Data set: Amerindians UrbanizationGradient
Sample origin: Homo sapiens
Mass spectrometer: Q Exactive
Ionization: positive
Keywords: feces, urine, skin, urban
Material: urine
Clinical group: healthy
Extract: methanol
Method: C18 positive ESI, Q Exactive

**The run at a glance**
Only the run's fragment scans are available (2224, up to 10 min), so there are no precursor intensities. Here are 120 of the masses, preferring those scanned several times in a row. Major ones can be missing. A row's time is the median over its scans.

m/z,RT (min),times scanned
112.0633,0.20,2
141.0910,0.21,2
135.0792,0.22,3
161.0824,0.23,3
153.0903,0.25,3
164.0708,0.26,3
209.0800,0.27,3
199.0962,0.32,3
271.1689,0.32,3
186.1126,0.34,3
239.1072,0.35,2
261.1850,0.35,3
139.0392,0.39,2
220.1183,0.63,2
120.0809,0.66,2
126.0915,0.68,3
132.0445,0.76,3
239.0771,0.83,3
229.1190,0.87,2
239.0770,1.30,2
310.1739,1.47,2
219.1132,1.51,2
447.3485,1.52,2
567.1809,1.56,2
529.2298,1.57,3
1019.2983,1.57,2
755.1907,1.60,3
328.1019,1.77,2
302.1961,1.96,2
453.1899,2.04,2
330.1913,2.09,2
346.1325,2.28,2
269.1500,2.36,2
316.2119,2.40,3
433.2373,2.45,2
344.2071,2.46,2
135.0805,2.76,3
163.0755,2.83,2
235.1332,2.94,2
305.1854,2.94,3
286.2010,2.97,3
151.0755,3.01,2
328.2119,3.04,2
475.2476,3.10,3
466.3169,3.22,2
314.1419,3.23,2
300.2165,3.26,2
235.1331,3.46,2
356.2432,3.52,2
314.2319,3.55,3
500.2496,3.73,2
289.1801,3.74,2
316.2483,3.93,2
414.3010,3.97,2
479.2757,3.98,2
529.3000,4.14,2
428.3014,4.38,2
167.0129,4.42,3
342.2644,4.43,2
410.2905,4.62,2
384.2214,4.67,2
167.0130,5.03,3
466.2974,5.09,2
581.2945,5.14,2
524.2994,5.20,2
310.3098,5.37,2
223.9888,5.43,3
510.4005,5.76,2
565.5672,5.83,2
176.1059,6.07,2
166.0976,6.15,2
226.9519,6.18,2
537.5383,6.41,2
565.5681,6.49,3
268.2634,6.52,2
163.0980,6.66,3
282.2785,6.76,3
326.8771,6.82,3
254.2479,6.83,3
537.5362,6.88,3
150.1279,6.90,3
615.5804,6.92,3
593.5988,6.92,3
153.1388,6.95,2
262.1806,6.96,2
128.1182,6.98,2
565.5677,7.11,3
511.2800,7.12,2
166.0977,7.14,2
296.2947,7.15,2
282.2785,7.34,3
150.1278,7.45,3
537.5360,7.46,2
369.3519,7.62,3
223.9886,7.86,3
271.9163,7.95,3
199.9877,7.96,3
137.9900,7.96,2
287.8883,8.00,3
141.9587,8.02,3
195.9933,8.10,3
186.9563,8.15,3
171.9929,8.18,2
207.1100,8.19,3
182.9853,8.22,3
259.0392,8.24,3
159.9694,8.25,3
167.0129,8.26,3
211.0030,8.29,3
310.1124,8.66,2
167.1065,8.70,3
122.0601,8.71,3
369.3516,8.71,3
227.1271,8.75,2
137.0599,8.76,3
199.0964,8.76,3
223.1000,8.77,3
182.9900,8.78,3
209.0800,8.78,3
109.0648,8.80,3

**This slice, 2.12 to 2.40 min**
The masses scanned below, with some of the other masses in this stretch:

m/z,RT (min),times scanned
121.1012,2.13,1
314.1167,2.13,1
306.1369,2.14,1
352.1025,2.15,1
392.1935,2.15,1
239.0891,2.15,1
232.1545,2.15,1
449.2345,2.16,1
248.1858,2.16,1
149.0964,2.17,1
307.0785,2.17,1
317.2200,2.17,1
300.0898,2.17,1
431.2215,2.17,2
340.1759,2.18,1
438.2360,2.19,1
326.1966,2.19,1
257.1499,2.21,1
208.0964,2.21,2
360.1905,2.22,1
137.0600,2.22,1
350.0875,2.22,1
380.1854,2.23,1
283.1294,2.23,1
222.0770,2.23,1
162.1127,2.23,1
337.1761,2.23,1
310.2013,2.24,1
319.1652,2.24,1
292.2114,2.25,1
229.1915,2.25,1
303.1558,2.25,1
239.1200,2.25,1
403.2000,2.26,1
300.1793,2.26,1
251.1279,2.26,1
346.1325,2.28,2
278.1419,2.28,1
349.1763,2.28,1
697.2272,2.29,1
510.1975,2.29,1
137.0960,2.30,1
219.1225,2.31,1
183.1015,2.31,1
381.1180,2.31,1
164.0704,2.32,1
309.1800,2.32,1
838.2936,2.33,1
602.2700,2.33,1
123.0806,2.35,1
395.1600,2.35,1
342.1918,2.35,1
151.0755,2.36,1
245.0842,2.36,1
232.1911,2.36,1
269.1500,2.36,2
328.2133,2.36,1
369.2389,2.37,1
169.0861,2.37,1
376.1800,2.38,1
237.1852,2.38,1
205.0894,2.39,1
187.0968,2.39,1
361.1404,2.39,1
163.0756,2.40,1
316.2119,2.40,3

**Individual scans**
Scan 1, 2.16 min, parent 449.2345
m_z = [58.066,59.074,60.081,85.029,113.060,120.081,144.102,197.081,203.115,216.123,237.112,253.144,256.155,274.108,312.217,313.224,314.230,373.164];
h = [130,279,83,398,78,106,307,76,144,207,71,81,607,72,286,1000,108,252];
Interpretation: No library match. No confident formula. Fragments with one fitting formula: 144.102 C7H14NO2+, 120.081 C8H10N+, 113.060 C6H9O2+, 85.029 C4H5O2+, 60.081 C3H10N+, 58.066 C3H8N+. Possible markers: 85.029 (the acylcarnitine marker).

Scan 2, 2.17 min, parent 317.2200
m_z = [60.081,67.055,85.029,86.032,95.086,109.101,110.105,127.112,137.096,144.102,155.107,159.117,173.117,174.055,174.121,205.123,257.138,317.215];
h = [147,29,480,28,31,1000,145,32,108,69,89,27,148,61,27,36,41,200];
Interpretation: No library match. No confident formula. Fragments with one fitting formula: 155.107 C9H15O2+, 144.102 C7H14NO2+, 137.096 C9H13O+, 109.101 C8H13+, 85.029 C4H5O2+, 60.081 C3H10N+. Possible markers: 85.029 (the acylcarnitine marker).

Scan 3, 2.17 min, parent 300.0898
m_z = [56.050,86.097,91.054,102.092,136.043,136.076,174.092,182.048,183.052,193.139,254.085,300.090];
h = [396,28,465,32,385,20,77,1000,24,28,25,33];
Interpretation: Likely formula C13H17NO5S ([M+H]+, ion C13H18NO5S+). Likely class: Carboxylic acids and derivatives.
Peaks:
  m/z 300.090 precursor
  m/z 182.048 C5H12NO4S+
  m/z 174.092 C11H12NO+
  m/z 136.043 C4H10NO2S+
  m/z 91.054 C7H7+
  m/z 56.050 C3H6N+
Possible structures for C13H17NO5S [M+H]+ (probability):
  4-methylsulfonyl-2-[(2-phenylacetyl)amino]butanoic acid, CS(=O)(=O)CCC(NC(=O)Cc1ccccc1)C(=O)O (in silico): 23%
  none of these: 77%

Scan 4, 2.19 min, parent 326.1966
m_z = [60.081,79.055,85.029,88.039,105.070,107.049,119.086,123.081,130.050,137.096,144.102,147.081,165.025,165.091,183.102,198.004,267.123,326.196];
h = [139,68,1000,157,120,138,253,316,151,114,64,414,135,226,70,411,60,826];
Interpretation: Fragments are those of a acylcarnitine. Mass fits CAR 10:3;O, C17H27NO5, as [M+H]+.
Peaks:
  m/z 326.196 precursor
  m/z 267.123 C14H19O5+
  m/z 183.102 C10H15O3+
  m/z 165.091 C10H13O2+
  m/z 147.081 C10H11O+
  m/z 144.102 C7H14NO2+
  m/z 137.096 C9H13O+
  m/z 130.050 C5H8NO3+
  m/z 123.081 C8H11O+
  m/z 119.086 C9H11+
  m/z 107.049 C7H7O+
  m/z 105.070 C8H9+
  m/z 88.039 C3H6NO2+
  m/z 85.029 C4H5O2+
  m/z 79.055 C6H7+
  m/z 60.081 C3H10N+

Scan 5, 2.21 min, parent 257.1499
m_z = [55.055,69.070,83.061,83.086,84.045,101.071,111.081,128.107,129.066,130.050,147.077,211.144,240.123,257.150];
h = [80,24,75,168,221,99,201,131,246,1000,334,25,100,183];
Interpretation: Likely formula C12H20N2O4 ([M+H]+, ion C12H21N2O4+).
Peaks:
  m/z 257.150 precursor
  m/z 240.123 C12H18NO4+
  m/z 147.077 C5H11N2O3+
  m/z 130.050 C5H8NO3+
  m/z 129.066 C5H9N2O2+
  m/z 128.107 C7H14NO+
  m/z 111.081 C7H11O+
  m/z 101.071 C4H9N2O+
  m/z 84.045 C4H6NO+
  m/z 83.086 C6H11+
  m/z 83.061 C4H7N2+
  m/z 55.055 C4H7+
Possible structures for C12H20N2O4 [M+H]+ (probability):
  N(2)-[(2E)-3-methylhex-2-enoyl]-glutamine, CCCC(C)=CC(=O)NC(CCC(N)=O)C(=O)O: 17%
  5-amino-2-(hept-2-enoylamino)-5-oxopentanoic acid, CCCCC=CC(=O)NC(CCC(N)=O)C(=O)O (in silico): 6%
  none of these: 77%

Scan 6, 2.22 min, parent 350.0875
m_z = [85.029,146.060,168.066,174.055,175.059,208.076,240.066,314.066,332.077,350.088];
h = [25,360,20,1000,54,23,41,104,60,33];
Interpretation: Likely formula C16H15NO8 ([M+H]+, ion C16H16NO8+).
Peaks:
  m/z 350.088 precursor
  m/z 332.077 C16H14NO7+
  m/z 314.066 C16H12NO6+
  m/z 240.066 C14H10NO3+
  m/z 174.055 C10H8NO2+
  m/z 146.060 C9H8NO+

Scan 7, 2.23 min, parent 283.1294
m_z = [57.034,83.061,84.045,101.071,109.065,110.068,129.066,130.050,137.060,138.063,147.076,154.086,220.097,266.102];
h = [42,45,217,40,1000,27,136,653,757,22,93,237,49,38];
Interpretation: Level 3: related to the [M+H]+ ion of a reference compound, CC=CC=CC(=O)NC(CCC(N)=O)C(=O)O, with +C2H2O (+42.0106 Da). 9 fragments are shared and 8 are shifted. Formula C13H18N2O5, [M+H]+. The formula is firmer than the structure.
Peaks:
  m/z 266.102 C13H16NO5+
  m/z 154.086 C8H12NO2+
  m/z 147.076 C5H11N2O3+
  m/z 137.060 C8H9O2+
  m/z 130.050 C5H8NO3+
  m/z 129.066 C5H9N2O2+
  m/z 109.065 C7H9O+
  m/z 101.071 C4H9N2O+
  m/z 84.045 C4H6NO+
  m/z 83.061 C4H7N2+
  m/z 57.034 C3H5O+

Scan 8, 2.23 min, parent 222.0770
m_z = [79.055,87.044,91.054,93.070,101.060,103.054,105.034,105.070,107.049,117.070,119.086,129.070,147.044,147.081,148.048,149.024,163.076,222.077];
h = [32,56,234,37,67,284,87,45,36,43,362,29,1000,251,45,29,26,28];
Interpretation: Composition C11H12NO4+; not identified further. Likely class: Carboxylic acids and derivatives.
Peaks:
  m/z 222.077 precursor
  m/z 147.081 C10H11O+
  m/z 147.044 C9H7O2+
  m/z 119.086 C9H11+
  m/z 117.070 C9H9+
  m/z 105.070 C8H9+
  m/z 105.034 C7H5O+
  m/z 103.054 C8H7+
  m/z 101.060 C5H9O2+
  m/z 91.054 C7H7+
  m/z 87.044 C4H7O2+

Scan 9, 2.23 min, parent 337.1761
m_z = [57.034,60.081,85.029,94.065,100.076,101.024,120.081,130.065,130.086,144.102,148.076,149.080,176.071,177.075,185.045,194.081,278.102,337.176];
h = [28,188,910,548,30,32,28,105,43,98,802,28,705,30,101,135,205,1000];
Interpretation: Likely formula C17H24N2O5 ([M+H]+, ion C17H25N2O5+).
Peaks:
  m/z 337.176 precursor
  m/z 278.102 C14H16NO5+
  m/z 194.081 C10H12NO3+
  m/z 185.045 C8H9O5+
  m/z 176.071 C10H10NO2+
  m/z 148.076 C9H10NO+
  m/z 144.102 C7H14NO2+
  m/z 130.086 C6H12NO2+
  m/z 130.065 C9H8N+
  m/z 94.065 C6H8N+
  m/z 85.029 C4H5O2+
  m/z 60.081 C3H10N+
Possible structures for C17H24N2O5 [M+H]+ (probability):
  C[N+](C)(C)CC(CC(=O)[O-])OC(=O)CCC(=O)Nc1ccccc1 (in silico): 22%
  none of these: 78%

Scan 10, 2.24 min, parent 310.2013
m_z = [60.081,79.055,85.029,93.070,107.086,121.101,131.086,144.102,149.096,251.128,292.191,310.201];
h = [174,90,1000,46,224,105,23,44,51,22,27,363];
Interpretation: acylcarnitine; CAR 10:3; C17H27NO4; [M+H]+.
Peaks:
  m/z 310.201 precursor
  m/z 149.096 C10H13O+
  m/z 144.102 C7H14NO2+
  m/z 121.101 C9H13+
  m/z 107.086 C8H11+
  m/z 93.070 C7H9+
  m/z 85.029 C4H5O2+
  m/z 79.055 C6H7+
  m/z 60.081 C3H10N+

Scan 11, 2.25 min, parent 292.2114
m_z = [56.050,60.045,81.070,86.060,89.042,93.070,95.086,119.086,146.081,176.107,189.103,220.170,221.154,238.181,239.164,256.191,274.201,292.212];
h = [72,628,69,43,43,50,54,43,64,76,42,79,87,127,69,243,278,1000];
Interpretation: Likely formula C14H29NO5 ([M+H]+, ion C14H30NO5+).
Peaks:
  m/z 292.212 precursor
  m/z 274.201 C14H28NO4+
  m/z 256.191 C14H26NO3+
  m/z 239.164 C14H23O3+
  m/z 238.181 C14H24NO2+
  m/z 221.154 C14H21O2+
  m/z 220.170 C14H22NO+
  m/z 176.107 C11H14NO+
  m/z 146.081 C6H12NO3+
  m/z 119.086 C9H11+
  m/z 95.086 C7H11+
  m/z 93.070 C7H9+
  m/z 86.060 C4H8NO+
  m/z 81.070 C6H9+
  m/z 60.045 C2H6NO+
  m/z 56.050 C3H6N+

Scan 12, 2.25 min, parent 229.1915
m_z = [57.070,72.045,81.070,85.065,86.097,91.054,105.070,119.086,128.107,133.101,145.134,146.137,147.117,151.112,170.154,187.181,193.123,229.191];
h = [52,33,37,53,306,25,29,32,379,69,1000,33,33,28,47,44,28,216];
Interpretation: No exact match. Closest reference: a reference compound, CCC(=O)NCCCCCNC(C)=O ([M+H]+ 201.1598), shifted by +28.0313 (+C2H4). (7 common, 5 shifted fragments) Likely C12H24N2O2, observed as [M+H]+. The formula is firmer than the structure.
Peaks:
  m/z 229.191 precursor
  m/z 187.181 C10H23N2O+
  m/z 170.154 C10H20NO+
  m/z 145.134 C7H17N2O+
  m/z 128.107 C7H14NO+
  m/z 86.097 C5H12N+
  m/z 85.065 C5H9O+
  m/z 72.045 C3H6NO+

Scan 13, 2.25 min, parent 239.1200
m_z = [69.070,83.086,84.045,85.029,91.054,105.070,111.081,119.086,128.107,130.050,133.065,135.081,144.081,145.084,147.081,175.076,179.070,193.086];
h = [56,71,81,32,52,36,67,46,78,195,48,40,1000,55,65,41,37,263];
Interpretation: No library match. No confident formula. Fragments with one fitting formula: 144.081 C10H10N+, 128.107 C7H14NO+, 111.081 C7H11O+, 91.054 C7H7+, 84.045 C4H6NO+, 83.086 C6H11+, 69.070 C5H9+.

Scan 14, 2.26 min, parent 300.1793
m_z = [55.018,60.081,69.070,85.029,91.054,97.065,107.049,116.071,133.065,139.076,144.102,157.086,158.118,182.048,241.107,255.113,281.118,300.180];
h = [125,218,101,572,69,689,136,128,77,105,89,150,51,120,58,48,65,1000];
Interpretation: Lipid: CAR 8:2;O (C15H25NO5, [M+H]+).
Peaks:
  m/z 300.180 precursor
  m/z 241.107 C12H17O5+
  m/z 158.118 C8H16NO2+
  m/z 157.086 C8H13O3+
  m/z 144.102 C7H14NO2+
  m/z 139.076 C8H11O2+
  m/z 133.065 C9H9O+
  m/z 116.071 C5H10NO2+
  m/z 107.049 C7H7O+
  m/z 97.065 C6H9O+
  m/z 91.054 C7H7+
  m/z 85.029 C4H5O2+
  m/z 69.070 C5H9+
  m/z 60.081 C3H10N+
  m/z 55.018 C3H3O+

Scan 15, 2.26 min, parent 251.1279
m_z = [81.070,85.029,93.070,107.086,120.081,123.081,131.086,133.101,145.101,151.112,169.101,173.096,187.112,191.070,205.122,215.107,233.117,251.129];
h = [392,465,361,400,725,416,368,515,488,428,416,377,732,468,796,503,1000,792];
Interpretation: Formula only (level 4): ion C14H19O4+; adduct uncertain.
Peaks:
  m/z 251.129 precursor
  m/z 233.117 C14H17O3+
  m/z 215.107 C14H15O2+
  m/z 205.122 C13H17O2+
  m/z 191.070 C11H11O3+
  m/z 187.112 C13H15O+
  m/z 173.096 C12H13O+
  m/z 169.101 C13H13+
  m/z 151.112 C10H15O+
  m/z 145.101 C11H13+
  m/z 133.101 C10H13+
  m/z 131.086 C10H11+
  m/z 123.081 C8H11O+
  m/z 107.086 C8H11+
  m/z 93.070 C7H9+
  m/z 85.029 C4H5O2+
  m/z 81.070 C6H9+

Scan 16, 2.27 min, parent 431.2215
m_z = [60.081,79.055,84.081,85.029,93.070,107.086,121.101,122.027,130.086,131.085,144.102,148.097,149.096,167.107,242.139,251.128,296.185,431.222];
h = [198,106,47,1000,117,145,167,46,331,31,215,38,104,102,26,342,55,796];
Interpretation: Ion formula probably C20H35N2O6S+.
Peaks:
  m/z 431.222 precursor
  m/z 296.185 C16H26NO4+
  m/z 251.128 C14H19O4+
  m/z 167.107 C10H15O2+
  m/z 149.096 C10H13O+
  m/z 144.102 C7H14NO2+
  m/z 130.086 C6H12NO2+
  m/z 122.027 C3H8NO2S+
  m/z 121.101 C9H13+
  m/z 107.086 C8H11+
  m/z 93.070 C7H9+
  m/z 85.029 C4H5O2+
  m/z 84.081 C5H10N+
  m/z 79.055 C6H7+
  m/z 60.081 C3H10N+

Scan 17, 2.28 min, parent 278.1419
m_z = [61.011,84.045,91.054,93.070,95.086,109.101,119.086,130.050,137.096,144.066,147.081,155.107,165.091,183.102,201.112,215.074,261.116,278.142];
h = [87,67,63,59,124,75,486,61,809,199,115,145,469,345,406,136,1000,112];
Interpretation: Composition C12H24NO4S+; not identified further.
Peaks:
  m/z 278.142 precursor
  m/z 261.116 C12H21O4S+
  m/z 215.074 C10H15O3S+
  m/z 201.112 C10H17O4+
  m/z 183.102 C10H15O3+
  m/z 165.091 C10H13O2+
  m/z 155.107 C9H15O2+
  m/z 147.081 C10H11O+
  m/z 137.096 C9H13O+
  m/z 119.086 C9H11+
  m/z 109.101 C8H13+
  m/z 95.086 C7H11+
  m/z 93.070 C7H9+
  m/z 91.054 C7H7+
  m/z 61.011 C2H5S+

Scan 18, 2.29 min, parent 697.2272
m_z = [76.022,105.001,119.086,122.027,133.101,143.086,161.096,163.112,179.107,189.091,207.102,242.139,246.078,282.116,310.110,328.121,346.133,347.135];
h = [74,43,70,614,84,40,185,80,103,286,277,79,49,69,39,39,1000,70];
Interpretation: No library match. No confident formula. Fragments with one fitting formula: 163.112 C11H15O+, 133.101 C10H13+, 119.086 C9H11+.

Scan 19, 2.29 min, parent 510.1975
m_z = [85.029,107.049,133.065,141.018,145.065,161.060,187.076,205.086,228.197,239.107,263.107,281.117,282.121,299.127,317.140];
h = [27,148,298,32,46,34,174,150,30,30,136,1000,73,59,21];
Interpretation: Likely formula C24H28O11 ([M+NH4]+, ion C24H32NO11+).
Peaks:
  m/z 299.127 C18H19O4+
  m/z 281.117 C18H17O3+
  m/z 263.107 C18H15O2+
  m/z 205.086 C12H13O3+
  m/z 187.076 C12H11O2+
  m/z 145.065 C10H9O+
  m/z 133.065 C9H9O+
  m/z 107.049 C7H7O+

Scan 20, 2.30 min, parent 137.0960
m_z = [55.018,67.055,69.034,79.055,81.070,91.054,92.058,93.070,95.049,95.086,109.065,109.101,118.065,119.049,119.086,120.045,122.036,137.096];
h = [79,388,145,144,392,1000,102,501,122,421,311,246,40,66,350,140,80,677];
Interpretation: Composition C9H13O+; not identified further.
Peaks:
  m/z 137.096 precursor
  m/z 119.086 C9H11+
  m/z 109.101 C8H13+
  m/z 109.065 C7H9O+
  m/z 95.086 C7H11+
  m/z 95.049 C6H7O+
  m/z 93.070 C7H9+
  m/z 91.054 C7H7+
  m/z 81.070 C6H9+
  m/z 79.055 C6H7+
  m/z 69.034 C4H5O+
  m/z 67.055 C5H7+
  m/z 55.018 C3H3O+

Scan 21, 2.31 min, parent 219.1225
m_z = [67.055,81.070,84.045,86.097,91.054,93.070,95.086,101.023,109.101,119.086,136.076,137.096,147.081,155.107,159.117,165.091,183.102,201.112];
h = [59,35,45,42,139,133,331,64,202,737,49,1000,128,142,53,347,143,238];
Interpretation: Tentatively 4-hydroxydecanedioic acid, O=C(O)CCCCCC(O)CCC(=O)O or a related isomer (C10H18O5, [M+H]+). Likely class: Hydroxy acids and derivatives.
Peaks:
  m/z 201.112 C10H17O4+
  m/z 183.102 C10H15O3+
  m/z 165.091 C10H13O2+
  m/z 155.107 C9H15O2+
  m/z 147.081 C10H11O+
  m/z 137.096 C9H13O+
  m/z 119.086 C9H11+
  m/z 109.101 C8H13+
  m/z 101.023 C4H5O3+
  m/z 95.086 C7H11+
  m/z 93.070 C7H9+
  m/z 91.054 C7H7+
  m/z 67.055 C5H7+

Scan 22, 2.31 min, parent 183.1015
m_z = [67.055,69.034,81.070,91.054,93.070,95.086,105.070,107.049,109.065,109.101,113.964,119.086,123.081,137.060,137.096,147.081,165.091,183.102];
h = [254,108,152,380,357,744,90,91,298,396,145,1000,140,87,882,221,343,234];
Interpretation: Appears at about the same time as scan 21, and the two masses fit one molecule, C10H18O5, as [M+H]+ there and [M+H-2H2O]+ here. So this ion is probably C10H15O3+.
Peaks:
  m/z 183.102 precursor
  m/z 165.091 C10H13O2+
  m/z 147.081 C10H11O+
  m/z 137.096 C9H13O+
  m/z 137.060 C8H9O2+
  m/z 123.081 C8H11O+
  m/z 119.086 C9H11+
  m/z 109.101 C8H13+
  m/z 109.065 C7H9O+
  m/z 107.049 C7H7O+
  m/z 105.070 C8H9+
  m/z 95.086 C7H11+
  m/z 93.070 C7H9+
  m/z 91.054 C7H7+
  m/z 81.070 C6H9+
  m/z 69.034 C4H5O+
  m/z 67.055 C5H7+

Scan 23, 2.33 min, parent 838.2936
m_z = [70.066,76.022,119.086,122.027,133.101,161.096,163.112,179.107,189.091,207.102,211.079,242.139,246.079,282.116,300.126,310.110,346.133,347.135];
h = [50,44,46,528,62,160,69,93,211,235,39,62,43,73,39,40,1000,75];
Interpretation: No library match. No confident formula. Fragments with one fitting formula: 163.112 C11H15O+, 133.101 C10H13+, 70.066 C4H8N+.

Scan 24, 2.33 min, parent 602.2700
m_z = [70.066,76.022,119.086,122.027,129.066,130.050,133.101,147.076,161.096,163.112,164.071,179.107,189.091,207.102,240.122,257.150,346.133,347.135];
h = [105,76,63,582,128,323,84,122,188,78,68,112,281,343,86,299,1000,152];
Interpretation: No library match. No confident formula. Fragments with one fitting formula: 163.112 C11H15O+, 147.076 C5H11N2O3+, 133.101 C10H13+, 130.050 C5H8NO3+, 129.066 C5H9N2O2+, 119.086 C9H11+, 70.066 C4H8N+.

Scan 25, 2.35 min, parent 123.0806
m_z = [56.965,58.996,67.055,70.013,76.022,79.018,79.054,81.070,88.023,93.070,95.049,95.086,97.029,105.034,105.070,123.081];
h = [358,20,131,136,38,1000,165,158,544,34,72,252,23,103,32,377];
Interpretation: Likely formula C8H10O ([M+H]+, ion C8H11O+).
Peaks:
  m/z 123.081 precursor
  m/z 95.086 C7H11+
  m/z 95.049 C6H7O+
  m/z 81.070 C6H9+
  m/z 79.054 C6H7+
  m/z 79.018 C5H3O+
  m/z 67.055 C5H7+

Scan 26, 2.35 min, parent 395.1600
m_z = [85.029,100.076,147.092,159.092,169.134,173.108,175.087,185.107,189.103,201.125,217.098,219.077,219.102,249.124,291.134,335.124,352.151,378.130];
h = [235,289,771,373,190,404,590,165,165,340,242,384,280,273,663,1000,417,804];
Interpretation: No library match. No confident formula. Fragments with one fitting formula: 173.108 C11H13N2+, 169.134 C9H17N2O+, 159.092 C10H11N2+, 147.092 C9H11N2+, 100.076 C5H10NO+, 85.029 C4H5O2+. Possible markers: 159.092 (tryptophan immonium).

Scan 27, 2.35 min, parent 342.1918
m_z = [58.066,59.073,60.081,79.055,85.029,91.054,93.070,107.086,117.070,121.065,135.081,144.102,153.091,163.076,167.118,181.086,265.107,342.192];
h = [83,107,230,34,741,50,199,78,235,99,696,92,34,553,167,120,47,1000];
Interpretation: acylcarnitine; CAR 10:3;O2; C17H27NO6; [M+H]+. The places of the oxygens and of any double bond are not determined.
Peaks:
  m/z 342.192 precursor
  m/z 265.107 C14H17O5+
  m/z 181.086 C10H13O3+
  m/z 163.076 C10H11O2+
  m/z 153.091 C9H13O2+
  m/z 144.102 C7H14NO2+
  m/z 135.081 C9H11O+
  m/z 121.065 C8H9O+
  m/z 117.070 C9H9+
  m/z 107.086 C8H11+
  m/z 93.070 C7H9+
  m/z 91.054 C7H7+
  m/z 85.029 C4H5O2+
  m/z 79.055 C6H7+
  m/z 60.081 C3H10N+
  m/z 58.066 C3H8N+

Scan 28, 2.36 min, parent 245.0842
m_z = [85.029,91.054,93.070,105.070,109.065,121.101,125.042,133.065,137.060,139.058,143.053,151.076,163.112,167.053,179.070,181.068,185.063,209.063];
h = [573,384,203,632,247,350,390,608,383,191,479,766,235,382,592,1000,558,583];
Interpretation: Composition C11H17O4S+; not identified further.
Peaks:
  m/z 209.063 C11H13O2S+
  m/z 185.063 C9H13O2S+
  m/z 181.068 C10H13OS+
  m/z 179.070 C10H11O3+
  m/z 167.053 C9H11OS+
  m/z 163.112 C11H15O+
  m/z 151.076 C9H11O2+
  m/z 143.053 C7H11OS+
  m/z 139.058 C8H11S+
  m/z 137.060 C8H9O2+
  m/z 133.065 C9H9O+
  m/z 125.042 C7H9S+
  m/z 121.101 C9H13+
  m/z 109.065 C7H9O+
  m/z 105.070 C8H9+
  m/z 93.070 C7H9+
  m/z 91.054 C7H7+
  m/z 85.029 C4H5O2+

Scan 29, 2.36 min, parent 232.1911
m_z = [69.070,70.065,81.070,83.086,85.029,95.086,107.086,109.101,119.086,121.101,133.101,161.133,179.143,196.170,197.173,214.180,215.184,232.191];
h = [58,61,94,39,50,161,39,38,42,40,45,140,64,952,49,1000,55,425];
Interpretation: Likely formula C12H25NO3 ([M+H]+, ion C12H26NO3+).
Peaks:
  m/z 232.191 precursor
  m/z 214.180 C12H24NO2+
  m/z 196.170 C12H22NO+
  m/z 179.143 C12H19O+
  m/z 161.133 C12H17+
  m/z 133.101 C10H13+
  m/z 119.086 C9H11+
  m/z 95.086 C7H11+
  m/z 85.029 C4H5O2+
  m/z 81.070 C6H9+
  m/z 70.065 C4H8N+
  m/z 69.070 C5H9+

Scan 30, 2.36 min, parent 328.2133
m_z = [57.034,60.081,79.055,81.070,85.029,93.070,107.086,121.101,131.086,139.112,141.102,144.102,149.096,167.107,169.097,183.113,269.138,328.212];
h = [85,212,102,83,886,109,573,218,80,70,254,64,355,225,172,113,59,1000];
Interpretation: Level 3: CAR 10:2;O | C17H29NO5 | [M+H]+.
Peaks:
  m/z 328.212 precursor
  m/z 269.138 C14H21O5+
  m/z 167.107 C10H15O2+
  m/z 149.096 C10H13O+
  m/z 144.102 C7H14NO2+
  m/z 139.112 C9H15O+
  m/z 131.086 C10H11+
  m/z 121.101 C9H13+
  m/z 107.086 C8H11+
  m/z 93.070 C7H9+
  m/z 85.029 C4H5O2+
  m/z 81.070 C6H9+
  m/z 79.055 C6H7+
  m/z 60.081 C3H10N+
  m/z 57.034 C3H5O+

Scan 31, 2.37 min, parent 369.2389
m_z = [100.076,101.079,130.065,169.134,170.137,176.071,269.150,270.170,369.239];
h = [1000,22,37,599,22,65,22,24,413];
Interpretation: Ion formula probably C19H33N2O5+.
Peaks:
  m/z 369.239 precursor
  m/z 176.071 C10H10NO2+
  m/z 169.134 C9H17N2O+
  m/z 100.076 C5H10NO+

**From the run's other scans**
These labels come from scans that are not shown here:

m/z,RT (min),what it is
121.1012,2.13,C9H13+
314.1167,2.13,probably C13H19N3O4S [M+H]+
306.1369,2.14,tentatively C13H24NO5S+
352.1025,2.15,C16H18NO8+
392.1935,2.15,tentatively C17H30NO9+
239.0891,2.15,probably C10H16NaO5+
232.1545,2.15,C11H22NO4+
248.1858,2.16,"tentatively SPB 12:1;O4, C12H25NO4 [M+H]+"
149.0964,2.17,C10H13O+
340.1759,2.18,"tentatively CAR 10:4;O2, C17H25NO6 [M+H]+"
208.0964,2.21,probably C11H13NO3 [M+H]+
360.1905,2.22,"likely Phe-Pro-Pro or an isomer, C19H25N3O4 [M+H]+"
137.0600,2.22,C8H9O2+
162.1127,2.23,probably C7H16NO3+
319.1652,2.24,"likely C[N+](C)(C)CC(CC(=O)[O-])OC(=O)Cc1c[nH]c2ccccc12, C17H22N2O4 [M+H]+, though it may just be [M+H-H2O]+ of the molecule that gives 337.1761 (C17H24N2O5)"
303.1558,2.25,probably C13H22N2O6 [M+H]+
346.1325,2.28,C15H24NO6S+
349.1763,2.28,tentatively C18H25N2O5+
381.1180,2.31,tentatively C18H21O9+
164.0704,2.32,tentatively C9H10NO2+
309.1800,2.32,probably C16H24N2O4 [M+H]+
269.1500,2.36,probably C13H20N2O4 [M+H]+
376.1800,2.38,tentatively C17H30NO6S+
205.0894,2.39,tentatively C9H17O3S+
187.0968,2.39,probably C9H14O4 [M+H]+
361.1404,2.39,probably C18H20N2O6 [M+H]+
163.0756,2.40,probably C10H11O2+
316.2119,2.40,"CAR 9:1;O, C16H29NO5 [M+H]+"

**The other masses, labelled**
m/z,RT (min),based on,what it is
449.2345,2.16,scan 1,unlabelled
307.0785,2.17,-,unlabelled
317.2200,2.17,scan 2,unlabelled
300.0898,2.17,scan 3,probably C13H17NO5S [M+H]+
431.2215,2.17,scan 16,tentatively C20H35N2O6S+
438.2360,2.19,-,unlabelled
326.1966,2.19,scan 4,"CAR 10:3;O, C17H27NO5 [M+H]+"
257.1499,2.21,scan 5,probably C12H20N2O4 [M+H]+
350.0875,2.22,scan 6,probably C16H15NO8 [M+H]+
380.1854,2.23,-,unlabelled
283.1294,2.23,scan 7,probably C13H18N2O5 [M+H]+
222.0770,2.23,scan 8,C11H12NO4+
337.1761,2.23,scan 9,probably C17H24N2O5 [M+H]+
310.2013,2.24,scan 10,"CAR 10:3, C17H27NO4 [M+H]+"
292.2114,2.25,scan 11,probably C14H29NO5 [M+H]+
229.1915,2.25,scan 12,probably C12H24N2O2 [M+H]+
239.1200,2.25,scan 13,unlabelled
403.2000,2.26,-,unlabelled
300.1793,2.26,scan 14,"CAR 8:2;O, C15H25NO5 [M+H]+"
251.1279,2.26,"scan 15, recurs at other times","C14H19O4+ (perhaps background, or a peak's tail)"
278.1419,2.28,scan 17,C12H24NO4S+
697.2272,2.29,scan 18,unlabelled
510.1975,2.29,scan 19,probably C24H28O11 [M+NH4]+
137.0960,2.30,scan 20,C9H13O+
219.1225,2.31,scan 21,"tentatively 4-hydroxydecanedioic acid or an isomer, C10H18O5 [M+H]+"
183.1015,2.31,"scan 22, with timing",probably [M+H-2H2O]+ of the molecule that gives 219.1225 (tentatively 4-hydroxydecanedioic acid or an isomer)
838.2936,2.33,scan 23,unlabelled
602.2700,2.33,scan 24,unlabelled
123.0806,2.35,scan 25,probably C8H10O [M+H]+
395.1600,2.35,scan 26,unlabelled
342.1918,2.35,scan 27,"CAR 10:3;O2, C17H27NO6 [M+H]+"
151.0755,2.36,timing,probably [M+H-2H2O]+ of the molecule that gives 187.0968 (C9H14O4)
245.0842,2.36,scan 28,C11H17O4S+
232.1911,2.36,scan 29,probably C12H25NO3 [M+H]+
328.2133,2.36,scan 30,"CAR 10:2;O, C17H29NO5 [M+H]+"
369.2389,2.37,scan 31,tentatively C19H33N2O5+
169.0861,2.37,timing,probably [M+H-H2O]+ of the molecule that gives 187.0968 (C9H14O4)
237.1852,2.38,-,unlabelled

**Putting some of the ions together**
- At 2.31 min, 2 masses probably come from one molecule, tentatively 4-hydroxydecanedioic acid or an isomer (C10H18O5): 219.1225 [M+H]+ and 183.1015 [M+H-2H2O]+.
- At 2.39 min, 3 masses probably come from one molecule, C9H14O4: 187.0968 [M+H]+, 169.0861 [M+H-H2O]+ and 151.0755 [M+H-2H2O]+.